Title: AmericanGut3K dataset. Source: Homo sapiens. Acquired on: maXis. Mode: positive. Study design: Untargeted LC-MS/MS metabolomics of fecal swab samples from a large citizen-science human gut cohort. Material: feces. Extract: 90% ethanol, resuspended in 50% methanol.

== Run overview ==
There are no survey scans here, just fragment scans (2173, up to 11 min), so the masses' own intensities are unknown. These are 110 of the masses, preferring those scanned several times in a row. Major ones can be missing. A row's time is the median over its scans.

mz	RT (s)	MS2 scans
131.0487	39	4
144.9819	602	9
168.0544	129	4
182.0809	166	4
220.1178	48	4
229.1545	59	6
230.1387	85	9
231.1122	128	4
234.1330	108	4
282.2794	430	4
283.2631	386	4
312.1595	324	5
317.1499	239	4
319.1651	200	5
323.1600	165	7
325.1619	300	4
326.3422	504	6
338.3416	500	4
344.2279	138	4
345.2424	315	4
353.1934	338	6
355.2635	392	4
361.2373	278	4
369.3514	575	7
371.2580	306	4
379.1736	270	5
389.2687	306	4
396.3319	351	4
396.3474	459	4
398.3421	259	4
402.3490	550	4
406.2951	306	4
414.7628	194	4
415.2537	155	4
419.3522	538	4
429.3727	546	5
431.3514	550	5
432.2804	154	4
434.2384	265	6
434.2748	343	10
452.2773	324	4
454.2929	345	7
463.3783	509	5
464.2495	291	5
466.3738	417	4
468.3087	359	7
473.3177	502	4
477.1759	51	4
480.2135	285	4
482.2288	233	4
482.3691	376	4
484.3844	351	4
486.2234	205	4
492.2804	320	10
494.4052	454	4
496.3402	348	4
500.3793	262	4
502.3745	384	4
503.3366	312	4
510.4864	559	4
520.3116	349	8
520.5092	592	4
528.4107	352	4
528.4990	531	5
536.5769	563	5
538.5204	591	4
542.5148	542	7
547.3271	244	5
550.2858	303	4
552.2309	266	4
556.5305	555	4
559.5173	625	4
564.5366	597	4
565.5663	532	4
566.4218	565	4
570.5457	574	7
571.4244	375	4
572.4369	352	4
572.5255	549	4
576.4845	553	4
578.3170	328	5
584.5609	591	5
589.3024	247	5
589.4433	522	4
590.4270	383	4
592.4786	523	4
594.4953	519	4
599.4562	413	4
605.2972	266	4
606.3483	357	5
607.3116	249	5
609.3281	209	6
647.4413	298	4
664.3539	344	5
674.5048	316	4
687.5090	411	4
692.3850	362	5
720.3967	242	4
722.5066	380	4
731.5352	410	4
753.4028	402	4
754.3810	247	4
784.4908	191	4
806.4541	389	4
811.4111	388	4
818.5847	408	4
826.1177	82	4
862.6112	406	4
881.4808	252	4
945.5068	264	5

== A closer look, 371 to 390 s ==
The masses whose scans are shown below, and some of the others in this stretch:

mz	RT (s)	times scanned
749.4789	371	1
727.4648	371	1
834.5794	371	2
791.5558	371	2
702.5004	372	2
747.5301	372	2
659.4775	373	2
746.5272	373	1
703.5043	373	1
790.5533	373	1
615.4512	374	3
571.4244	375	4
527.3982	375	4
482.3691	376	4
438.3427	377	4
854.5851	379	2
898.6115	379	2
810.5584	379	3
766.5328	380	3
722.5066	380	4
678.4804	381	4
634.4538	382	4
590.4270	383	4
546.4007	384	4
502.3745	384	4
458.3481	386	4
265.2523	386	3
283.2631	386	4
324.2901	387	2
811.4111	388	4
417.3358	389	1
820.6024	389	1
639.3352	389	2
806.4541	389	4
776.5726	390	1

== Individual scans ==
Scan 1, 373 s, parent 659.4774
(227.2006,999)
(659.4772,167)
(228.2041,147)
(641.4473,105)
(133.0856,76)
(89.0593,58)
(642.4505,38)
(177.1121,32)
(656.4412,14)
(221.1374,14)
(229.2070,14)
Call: Small ions: 133.0856 C6H13O3+, 89.0593 C4H9O2+. Formula candidates: C34H67N4O6S+, score 0.49. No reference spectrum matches.

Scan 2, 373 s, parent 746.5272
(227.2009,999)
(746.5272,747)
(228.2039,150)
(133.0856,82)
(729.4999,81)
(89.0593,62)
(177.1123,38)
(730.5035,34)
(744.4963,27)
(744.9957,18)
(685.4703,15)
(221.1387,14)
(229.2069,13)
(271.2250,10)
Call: [M+NH4]+ of C36H72O14; probably CCCCCCCCCCCC(=O)OCCOCCOCCOCCOCCOCCOCCOCCOCCOCCOCCOCCO or a near isomer. Estimated probability 0.72. Class: Fatty Acyls.
Peak formulas, by exact mass:
- m/z 89.0593 C4H9O2+
- m/z 133.0856 C6H13O3+
- m/z 227.2009 C14H27O2+
- m/z 729.4999 C36H73O14+ loss of NH3
- m/z 746.5272 C36H76NO14+ precursor

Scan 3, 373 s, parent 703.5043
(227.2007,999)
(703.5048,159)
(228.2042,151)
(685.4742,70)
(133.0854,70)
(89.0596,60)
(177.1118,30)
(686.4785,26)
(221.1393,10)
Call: Best ion formula, uncertain: C34H72NO13+. What was isolated is the M+1 isotope of that ion. Estimated probability 0.71.

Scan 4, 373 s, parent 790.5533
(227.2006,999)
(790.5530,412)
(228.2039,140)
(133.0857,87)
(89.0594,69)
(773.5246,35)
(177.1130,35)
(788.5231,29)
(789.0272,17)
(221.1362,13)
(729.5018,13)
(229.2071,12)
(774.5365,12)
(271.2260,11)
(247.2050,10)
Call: [M+NH4]+ of C38H76O15; probably CCCCCCCCCCCC(=O)OCCOCCOCCOCCOCCOCCOCCOCCOCCOCCOCCOCCOCCO or a near isomer. Estimated probability 0.74.
Peak formulas, by exact mass:
- m/z 89.0594 C4H9O2+
- m/z 133.0857 C6H13O3+
- m/z 227.2006 C14H27O2+
- m/z 790.5530 C38H80NO15+ precursor

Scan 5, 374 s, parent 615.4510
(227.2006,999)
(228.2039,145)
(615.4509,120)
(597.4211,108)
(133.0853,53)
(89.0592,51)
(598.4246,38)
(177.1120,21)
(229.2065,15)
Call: Small ions: 133.0853 C6H13O3+, 89.0592 C4H9O2+. No confident formula. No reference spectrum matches.

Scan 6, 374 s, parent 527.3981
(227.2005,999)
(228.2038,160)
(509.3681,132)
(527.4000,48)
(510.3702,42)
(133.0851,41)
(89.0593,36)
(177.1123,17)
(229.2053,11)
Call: Ion C26H56NO9+, likely [M+NH4]+ of C26H52O9; structure open. What was isolated is the M+1 isotope of that ion. Estimated probability 0.73.

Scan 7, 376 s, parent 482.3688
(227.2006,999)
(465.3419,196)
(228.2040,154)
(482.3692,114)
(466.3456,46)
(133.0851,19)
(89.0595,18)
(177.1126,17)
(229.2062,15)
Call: [M+NH4]+ of C24H48O8; probably CCCCCCCCCCCC(=O)OCCOCCOCCOCCOCCOCCO or a near isomer. Estimated probability 0.77. Class: Fatty Acyls.
Peak formulas, by exact mass:
- m/z 227.2006 C14H27O2+
- m/z 465.3419 C24H49O8+ loss of NH3
- m/z 482.3692 C24H52NO8+ precursor

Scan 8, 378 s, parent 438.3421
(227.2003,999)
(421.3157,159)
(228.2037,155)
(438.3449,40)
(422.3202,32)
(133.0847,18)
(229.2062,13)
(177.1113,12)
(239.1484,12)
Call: [M+NH4]+ of C22H44O7; probably CCCCCCCCCCCC(=O)OCCOCCOCCOCCOCCO or a near isomer. Estimated probability 0.75. Class: Fatty Acyls.
Peak formulas, by exact mass:
- m/z 227.2003 C14H27O2+
- m/z 421.3157 C22H45O7+ loss of NH3
- m/z 438.3449 C22H48NO7+ precursor

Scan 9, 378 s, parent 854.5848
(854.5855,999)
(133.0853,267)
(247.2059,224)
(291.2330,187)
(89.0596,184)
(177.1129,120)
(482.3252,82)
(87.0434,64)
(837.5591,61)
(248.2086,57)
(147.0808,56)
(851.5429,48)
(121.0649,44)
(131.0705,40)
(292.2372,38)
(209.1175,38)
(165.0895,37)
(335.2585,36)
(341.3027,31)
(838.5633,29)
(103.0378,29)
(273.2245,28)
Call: [M+NH4]+ of C43H80O15; a weak lead is CCCCCCCCCc1ccc(OCCOCCOCCOCCOCCOCCOCCOCCOCCOCCOCCOCCOCCOCCO)cc1 or something close to it. Estimated probability 0.51.
Ranked candidates for C43H80O15 [M+NH4]+:
- CCCCCCCCCc1ccc(OCCOCCOCCOCCOCCOCCOCCOCCOCCOCCOCCOCCOCCOCCO)cc1: 0.41
- CCCCCCC(C)(C)c1ccc(OCCOCCOCCOCCOCCOCCOCCOCCOCCOCCOCCOCCOCCOCCO)cc1: 0.19
- not listed: 0.40
Peak formulas, by exact mass:
- m/z 87.0434 C4H7O2+
- m/z 89.0596 C4H9O2+
- m/z 103.0378 C4H7O3+
- m/z 121.0649 C8H9O+
- m/z 131.0705 C6H11O3+
- m/z 133.0853 C6H13O3+
- m/z 147.0808 C10H11O+
- m/z 209.1175 C12H17O3+
- m/z 247.2059 C17H27O+
- m/z 335.2585 C21H35O3+
- m/z 854.5855 C43H84NO15+ precursor

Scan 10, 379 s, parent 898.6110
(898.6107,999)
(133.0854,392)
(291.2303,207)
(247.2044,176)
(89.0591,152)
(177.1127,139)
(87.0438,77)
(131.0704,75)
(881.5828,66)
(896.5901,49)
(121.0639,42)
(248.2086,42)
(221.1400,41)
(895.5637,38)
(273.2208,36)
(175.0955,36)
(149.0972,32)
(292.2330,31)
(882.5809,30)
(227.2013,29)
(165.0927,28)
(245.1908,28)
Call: [M+NH4]+ of C45H84O16; a weak lead is CCCCCCCCCc1ccc(OCCOCCOCCOCCOCCOCCOCCOCCOCCOCCOCCOCCOCCOCCOCCO)cc1 or something close to it. Estimated probability 0.52.
Ranked candidates for C45H84O16 [M+NH4]+:
- CCCCCCCCCc1ccc(OCCOCCOCCOCCOCCOCCOCCOCCOCCOCCOCCOCCOCCOCCOCCO)cc1: 0.39
- CCC(C)CCC(CC)c1ccc(OCCOCCOCCOCCOCCOCCOCCOCCOCCOCCOCCOCCOCCOCCOCCO)cc1: 0.04
- not listed: 0.57
Peak formulas, by exact mass:
- m/z 87.0438 C4H7O2+
- m/z 89.0591 C4H9O2+
- m/z 121.0639 C8H9O+
- m/z 131.0704 C6H11O3+
- m/z 133.0854 C6H13O3+
- m/z 175.0955 C8H15O4+
- m/z 177.1127 C8H17O4+
- m/z 221.1400 C13H19NO2+•
- m/z 247.2044 C17H27O+
- m/z 273.2208 C19H29O+
- m/z 291.2303 C19H31O2+
- m/z 881.5828 C45H85O16+ loss of NH3
- m/z 898.6107 C45H88NO16+ precursor

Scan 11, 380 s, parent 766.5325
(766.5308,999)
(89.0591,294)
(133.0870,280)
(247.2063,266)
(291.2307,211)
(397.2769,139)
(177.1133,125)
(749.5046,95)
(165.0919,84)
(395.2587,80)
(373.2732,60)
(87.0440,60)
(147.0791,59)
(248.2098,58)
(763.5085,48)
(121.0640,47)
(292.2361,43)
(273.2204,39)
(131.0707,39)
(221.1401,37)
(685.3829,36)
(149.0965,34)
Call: Best ion formula, uncertain: C39H76NO13+. Estimated probability 0.59.
Peak formulas, by exact mass:
- m/z 87.0440 C4H7O2+
- m/z 89.0591 C4H9O2+
- m/z 121.0640 C8H9O+
- m/z 131.0707 C6H11O3+
- m/z 149.0965 C10H13O+
- m/z 221.1401 C13H19NO2+•
- m/z 273.2204 C19H29O+
- m/z 291.2307 C19H31O2+
- m/z 373.2732 C24H37O3+
- m/z 395.2587 C26H35O3+
- m/z 397.2769 C29H35N+•
- m/z 749.5046 C39H73O13+ loss of NH3
- m/z 766.5308 C39H76NO13+ precursor

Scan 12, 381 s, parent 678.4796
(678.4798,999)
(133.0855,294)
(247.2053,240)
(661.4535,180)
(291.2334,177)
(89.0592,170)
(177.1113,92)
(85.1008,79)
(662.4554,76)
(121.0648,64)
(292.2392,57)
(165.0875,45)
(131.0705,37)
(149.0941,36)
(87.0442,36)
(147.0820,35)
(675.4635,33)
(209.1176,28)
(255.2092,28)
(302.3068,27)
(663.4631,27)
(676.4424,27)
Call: [M+NH4]+ of C35H64O11; a weak lead is CCCCCCCCCc1ccc(OCCOCCOCCOCCOCCOCCOCCOCCOCCOCCO)cc1 or something close to it. Estimated probability 0.50.
Ranked candidates for C35H64O11 [M+NH4]+:
- CCCCCCCCCc1ccc(OCCOCCOCCOCCOCCOCCOCCOCCOCCOCCO)cc1: 0.27
- CCCCCCC(C)(C)c1ccc(OCCOCCOCCOCCOCCOCCOCCOCCOCCOCCO)cc1: 0.16
- CC(C)CC(C)CC(C)c1ccc(OCCOCCOCCOCCOCCOCCOCCOCCOCCOCCO)cc1: 0.04
- not listed: 0.53
Peak formulas, by exact mass:
- m/z 85.1008 C6H13+
- m/z 87.0442 C4H7O2+
- m/z 89.0592 C4H9O2+
- m/z 121.0648 C8H9O+
- m/z 131.0705 C6H11O3+
- m/z 133.0855 C6H13O3+
- m/z 177.1113 C8H17O4+
- m/z 209.1176 C12H17O3+
- m/z 247.2053 C17H27O+
- m/z 255.2092 C19H27+
- m/z 678.4798 C35H68NO11+ precursor

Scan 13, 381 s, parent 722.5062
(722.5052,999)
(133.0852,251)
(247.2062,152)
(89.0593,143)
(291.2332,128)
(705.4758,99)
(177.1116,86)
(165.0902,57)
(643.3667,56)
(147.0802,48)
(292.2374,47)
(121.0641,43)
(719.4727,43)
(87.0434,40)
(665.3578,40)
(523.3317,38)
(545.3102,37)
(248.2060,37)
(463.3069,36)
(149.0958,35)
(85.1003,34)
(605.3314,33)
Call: [M+NH4]+ of C37H68O12; best candidate, uncertain: CCCCCCCCCc1ccc(OCCOCCOCCOCCOCCOCCOCCOCCOCCOCCOCCO)cc1. Estimated probability 0.65.
Ranked candidates for C37H68O12 [M+NH4]+:
- CCCCCCCCCc1ccc(OCCOCCOCCOCCOCCOCCOCCOCCOCCOCCOCCO)cc1: 0.65
- not listed: 0.35
Peak formulas, by exact mass:
- m/z 85.1003 C6H13+
- m/z 87.0434 C4H7O2+
- m/z 89.0593 C4H9O2+
- m/z 121.0641 C8H9O+
- m/z 133.0852 C6H13O3+
- m/z 147.0802 C10H11O+
- m/z 149.0958 C10H13O+
- m/z 165.0902 C10H13O2+
- m/z 177.1116 C8H17O4+
- m/z 705.4758 C37H69O12+ loss of NH3
- m/z 722.5052 C37H72NO12+ precursor

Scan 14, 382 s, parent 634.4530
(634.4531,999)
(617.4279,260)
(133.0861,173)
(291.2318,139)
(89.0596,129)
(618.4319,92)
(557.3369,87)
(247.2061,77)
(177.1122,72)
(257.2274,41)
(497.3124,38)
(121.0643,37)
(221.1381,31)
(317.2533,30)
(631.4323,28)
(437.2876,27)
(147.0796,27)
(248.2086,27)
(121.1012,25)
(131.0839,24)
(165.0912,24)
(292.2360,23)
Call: The ion is C33H64NO10+. Estimated probability 1.00.
Peak formulas, by exact mass:
- m/z 89.0596 C4H9O2+
- m/z 121.0643 C8H9O+
- m/z 121.1012 C9H13+
- m/z 133.0861 C6H13O3+
- m/z 147.0796 C10H11O+
- m/z 165.0912 C10H13O2+
- m/z 177.1122 C8H17O4+
- m/z 221.1381 C10H21O5+
- m/z 291.2318 C19H31O2+
- m/z 634.4531 C33H64NO10+ precursor

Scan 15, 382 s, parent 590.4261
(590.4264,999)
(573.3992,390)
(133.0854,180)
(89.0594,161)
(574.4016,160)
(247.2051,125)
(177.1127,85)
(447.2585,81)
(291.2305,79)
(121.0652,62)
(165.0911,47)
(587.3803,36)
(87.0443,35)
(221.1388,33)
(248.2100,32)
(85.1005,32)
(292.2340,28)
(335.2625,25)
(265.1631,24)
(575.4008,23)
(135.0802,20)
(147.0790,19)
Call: Ion C31H60NO9+, likely [M+NH4]+ of C31H56O9; structure open. Estimated probability 0.78.
Ranked candidates for C31H56O9 [M+NH4]+:
- CCCCCCC(C)(C)c1ccc(OCCOCCOCCOCCOCCOCCOCCOCCO)cc1: 0.19
- CCCCCCCCCc1ccc(OCCOCCOCCOCCOCCOCCOCCOCCO)cc1: 0.18
- not listed: 0.63
Peak formulas, by exact mass:
- m/z 85.1005 C6H13+
- m/z 87.0443 C4H7O2+
- m/z 121.0652 C8H9O+
- m/z 135.0802 C9H11O+
- m/z 165.0911 C10H13O2+
- m/z 247.2051 C17H27O+
- m/z 265.1631 C12H25O6+
- m/z 291.2305 C19H31O2+
- m/z 447.2585 C22H39O9+
- m/z 573.3992 C31H57O9+ loss of NH3
- m/z 590.4264 C31H60NO9+ precursor

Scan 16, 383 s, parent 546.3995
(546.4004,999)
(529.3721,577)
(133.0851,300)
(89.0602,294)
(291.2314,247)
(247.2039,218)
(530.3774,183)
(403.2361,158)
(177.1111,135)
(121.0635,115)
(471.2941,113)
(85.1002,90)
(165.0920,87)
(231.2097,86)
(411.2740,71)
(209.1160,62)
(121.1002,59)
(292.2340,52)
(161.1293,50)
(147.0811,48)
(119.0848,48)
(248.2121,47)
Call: Ion C29H56NO8+, likely [M+NH4]+ of C29H52O8; structure open. Estimated probability 0.88.
Ranked candidates for C29H52O8 [M+NH4]+:
- CCCCCCC(C)(C)c1ccc(OCCOCCOCCOCCOCCOCCOCCO)cc1: 0.21
- CCCCCCCCCc1ccc(OCCOCCOCCOCCOCCOCCOCCO)cc1: 0.12
- not listed: 0.67
Peak formulas, by exact mass:
- m/z 85.1002 C6H13+
- m/z 119.0848 C9H11+
- m/z 121.0635 C8H9O+
- m/z 121.1002 C9H13+
- m/z 209.1160 C12H17O3+
- m/z 231.2097 C17H27+
- m/z 291.2314 C19H31O2+
- m/z 529.3721 C29H53O8+ loss of NH3
- m/z 546.4004 C29H56NO8+ precursor

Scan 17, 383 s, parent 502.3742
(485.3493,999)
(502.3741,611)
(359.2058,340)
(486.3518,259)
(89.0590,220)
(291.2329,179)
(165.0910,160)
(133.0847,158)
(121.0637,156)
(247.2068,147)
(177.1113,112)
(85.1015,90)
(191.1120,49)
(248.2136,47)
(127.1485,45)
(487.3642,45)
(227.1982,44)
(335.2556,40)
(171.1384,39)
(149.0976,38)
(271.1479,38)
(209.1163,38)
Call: Ion C27H52NO7+, likely [M+NH4]+ of C27H48O7; structure open.

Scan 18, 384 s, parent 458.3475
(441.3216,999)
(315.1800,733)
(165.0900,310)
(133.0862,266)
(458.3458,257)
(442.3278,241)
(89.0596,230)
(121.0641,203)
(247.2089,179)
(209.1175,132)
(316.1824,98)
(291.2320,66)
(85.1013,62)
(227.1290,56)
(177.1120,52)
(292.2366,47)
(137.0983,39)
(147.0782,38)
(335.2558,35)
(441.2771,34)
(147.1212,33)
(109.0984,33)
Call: Ion C25H48NO6+, likely [M+NH4]+ of C25H44O6; structure open. Estimated probability 0.96. Class: Benzene and substituted derivatives.
Ranked candidates for C25H44O6 [M+NH4]+:
- CCCCCCC(C)(C)c1ccc(OCCOCCOCCOCCOCCO)cc1: 0.50
- CCCCCCCCCc1ccc(OCCOCCOCCOCCOCCO)cc1: 0.06
- CCC(C)CCC(CC)c1ccc(OCCOCCOCCOCCOCCO)cc1: 0.04
- CCCCCC(C)(CC)c1ccc(OCCOCCOCCOCCOCCO)cc1: 0.04
- not listed: 0.36
Peak formulas, by exact mass:
- m/z 85.1013 C6H13+
- m/z 121.0641 C8H9O+
- m/z 165.0900 C10H13O2+
- m/z 209.1175 C12H17O3+
- m/z 315.1800 C16H27O6+
- m/z 441.3216 C25H45O6+ loss of NH3
- m/z 458.3458 C25H48NO6+ precursor

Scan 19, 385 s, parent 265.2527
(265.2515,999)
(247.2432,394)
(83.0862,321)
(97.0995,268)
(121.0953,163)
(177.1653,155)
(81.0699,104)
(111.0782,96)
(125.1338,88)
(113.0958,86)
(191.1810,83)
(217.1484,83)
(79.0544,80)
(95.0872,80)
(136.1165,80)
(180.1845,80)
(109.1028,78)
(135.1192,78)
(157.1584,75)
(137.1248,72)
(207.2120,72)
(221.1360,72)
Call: The ion is C18H33O+.

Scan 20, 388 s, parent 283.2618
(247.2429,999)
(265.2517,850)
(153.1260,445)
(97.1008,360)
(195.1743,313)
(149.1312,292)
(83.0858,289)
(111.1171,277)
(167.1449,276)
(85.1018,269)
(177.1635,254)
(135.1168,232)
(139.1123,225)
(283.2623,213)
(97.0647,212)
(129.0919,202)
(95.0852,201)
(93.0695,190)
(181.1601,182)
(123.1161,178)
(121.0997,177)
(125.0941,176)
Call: The ion is C18H35O2+. Estimated probability 1.00.
Peak formulas, by exact mass:
- m/z 83.0858 C6H11+
- m/z 85.1018 C6H13+
- m/z 93.0695 C7H9+
- m/z 95.0852 C7H11+
- m/z 97.0647 C6H9O+
- m/z 97.1008 C7H13+
- m/z 111.1171 C8H15+
- m/z 123.1161 C9H15+
- m/z 135.1168 C10H15+
- m/z 139.1123 C9H15O+
- m/z 149.1312 C11H17+
- m/z 195.1743 C13H23O+ loss of C5H12O
- m/z 265.2517 C18H33O+ loss of H2O
- m/z 283.2623 C18H35O2+ precursor

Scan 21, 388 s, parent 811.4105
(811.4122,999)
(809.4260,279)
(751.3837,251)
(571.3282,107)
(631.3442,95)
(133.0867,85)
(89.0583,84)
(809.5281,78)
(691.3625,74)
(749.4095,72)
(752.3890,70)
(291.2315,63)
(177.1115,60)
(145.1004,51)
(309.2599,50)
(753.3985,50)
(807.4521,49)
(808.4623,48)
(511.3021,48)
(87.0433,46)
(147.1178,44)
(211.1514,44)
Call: Best ion formula, uncertain: C41H63O16+. This scan alone may not settle the call.

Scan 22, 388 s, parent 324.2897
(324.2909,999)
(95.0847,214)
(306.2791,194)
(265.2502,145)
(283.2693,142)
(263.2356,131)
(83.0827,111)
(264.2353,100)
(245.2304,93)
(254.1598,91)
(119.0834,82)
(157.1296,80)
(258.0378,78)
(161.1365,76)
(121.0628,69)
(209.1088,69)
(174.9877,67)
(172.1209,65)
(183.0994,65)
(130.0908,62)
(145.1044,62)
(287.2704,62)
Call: The ion is C20H38NO2+.

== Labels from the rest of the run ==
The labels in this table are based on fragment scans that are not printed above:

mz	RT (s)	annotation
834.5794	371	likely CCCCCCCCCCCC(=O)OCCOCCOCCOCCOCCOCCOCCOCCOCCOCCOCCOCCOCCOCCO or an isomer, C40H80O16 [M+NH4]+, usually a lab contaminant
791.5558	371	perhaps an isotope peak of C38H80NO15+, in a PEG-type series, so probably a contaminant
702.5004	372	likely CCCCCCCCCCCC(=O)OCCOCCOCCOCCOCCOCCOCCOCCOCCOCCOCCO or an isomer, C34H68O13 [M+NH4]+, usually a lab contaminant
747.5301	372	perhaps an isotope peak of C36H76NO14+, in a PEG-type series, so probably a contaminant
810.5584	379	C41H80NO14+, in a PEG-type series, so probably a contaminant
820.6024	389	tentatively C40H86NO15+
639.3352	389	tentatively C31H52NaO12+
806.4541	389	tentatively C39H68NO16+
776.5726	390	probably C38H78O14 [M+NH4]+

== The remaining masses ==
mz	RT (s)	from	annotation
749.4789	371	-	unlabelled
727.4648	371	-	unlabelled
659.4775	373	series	likely an ethoxylated polymer, one of a series 44.026 Da apart in neutral mass
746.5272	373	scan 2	likely CCCCCCCCCCCC(=O)OCCOCCOCCOCCOCCOCCOCCOCCOCCOCCOCCOCCO or an isomer, C36H72O14 [M+NH4]+, usually a lab contaminant
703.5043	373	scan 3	perhaps an isotope peak of C34H72NO13+, in a PEG-type series, so probably a contaminant
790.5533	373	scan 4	likely CCCCCCCCCCCC(=O)OCCOCCOCCOCCOCCOCCOCCOCCOCCOCCOCCOCCOCCO or an isomer, C38H76O15 [M+NH4]+, usually a lab contaminant
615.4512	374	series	likely an ethoxylated polymer, one of a series 44.026 Da apart in neutral mass
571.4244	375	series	likely an ethoxylated polymer, one of a series 44.026 Da apart in neutral mass
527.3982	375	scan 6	perhaps an isotope peak of C26H56NO9+, in a PEG-type series, so probably a contaminant
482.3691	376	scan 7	likely CCCCCCCCCCCC(=O)OCCOCCOCCOCCOCCOCCO or an isomer, C24H48O8 [M+NH4]+, usually a lab contaminant
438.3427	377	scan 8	likely CCCCCCCCCCCC(=O)OCCOCCOCCOCCOCCO or an isomer, C22H44O7 [M+NH4]+, usually a lab contaminant
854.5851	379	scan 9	tentatively CCCCCCCCCc1ccc(OCCOCCOCCOCCOCCOCCOCCOCCOCCOCCOCCOCCOCCOCCO)cc1 or an isomer, C43H80O15 [M+NH4]+, usually a lab contaminant
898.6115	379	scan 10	tentatively CCCCCCCCCc1ccc(OCCOCCOCCOCCOCCOCCOCCOCCOCCOCCOCCOCCOCCOCCOCCO)cc1 or an isomer, C45H84O16 [M+NH4]+, usually a lab contaminant
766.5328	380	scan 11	tentatively C39H76NO13+, in a PEG-type series, so probably a contaminant
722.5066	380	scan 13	tentatively CCCCCCCCCc1ccc(OCCOCCOCCOCCOCCOCCOCCOCCOCCOCCOCCO)cc1, C37H68O12 [M+NH4]+, usually a lab contaminant
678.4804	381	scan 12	tentatively CCCCCCCCCc1ccc(OCCOCCOCCOCCOCCOCCOCCOCCOCCOCCO)cc1 or an isomer, C35H64O11 [M+NH4]+, usually a lab contaminant
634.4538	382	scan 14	C33H64NO10+, in a PEG-type series, so probably a contaminant
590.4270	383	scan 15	probably C31H56O9 [M+NH4]+, in a PEG-type series, so probably a contaminant
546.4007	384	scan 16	probably C29H52O8 [M+NH4]+, in a PEG-type series, so probably a contaminant
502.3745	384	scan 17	probably C27H48O7 [M+NH4]+, in a PEG-type series, so probably a contaminant
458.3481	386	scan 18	probably C25H44O6 [M+NH4]+, in a PEG-type series, so probably a contaminant
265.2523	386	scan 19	probably C18H33O+
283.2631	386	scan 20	C18H35O2+
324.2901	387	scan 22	probably C20H38NO2+
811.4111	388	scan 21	tentatively C41H63O16+
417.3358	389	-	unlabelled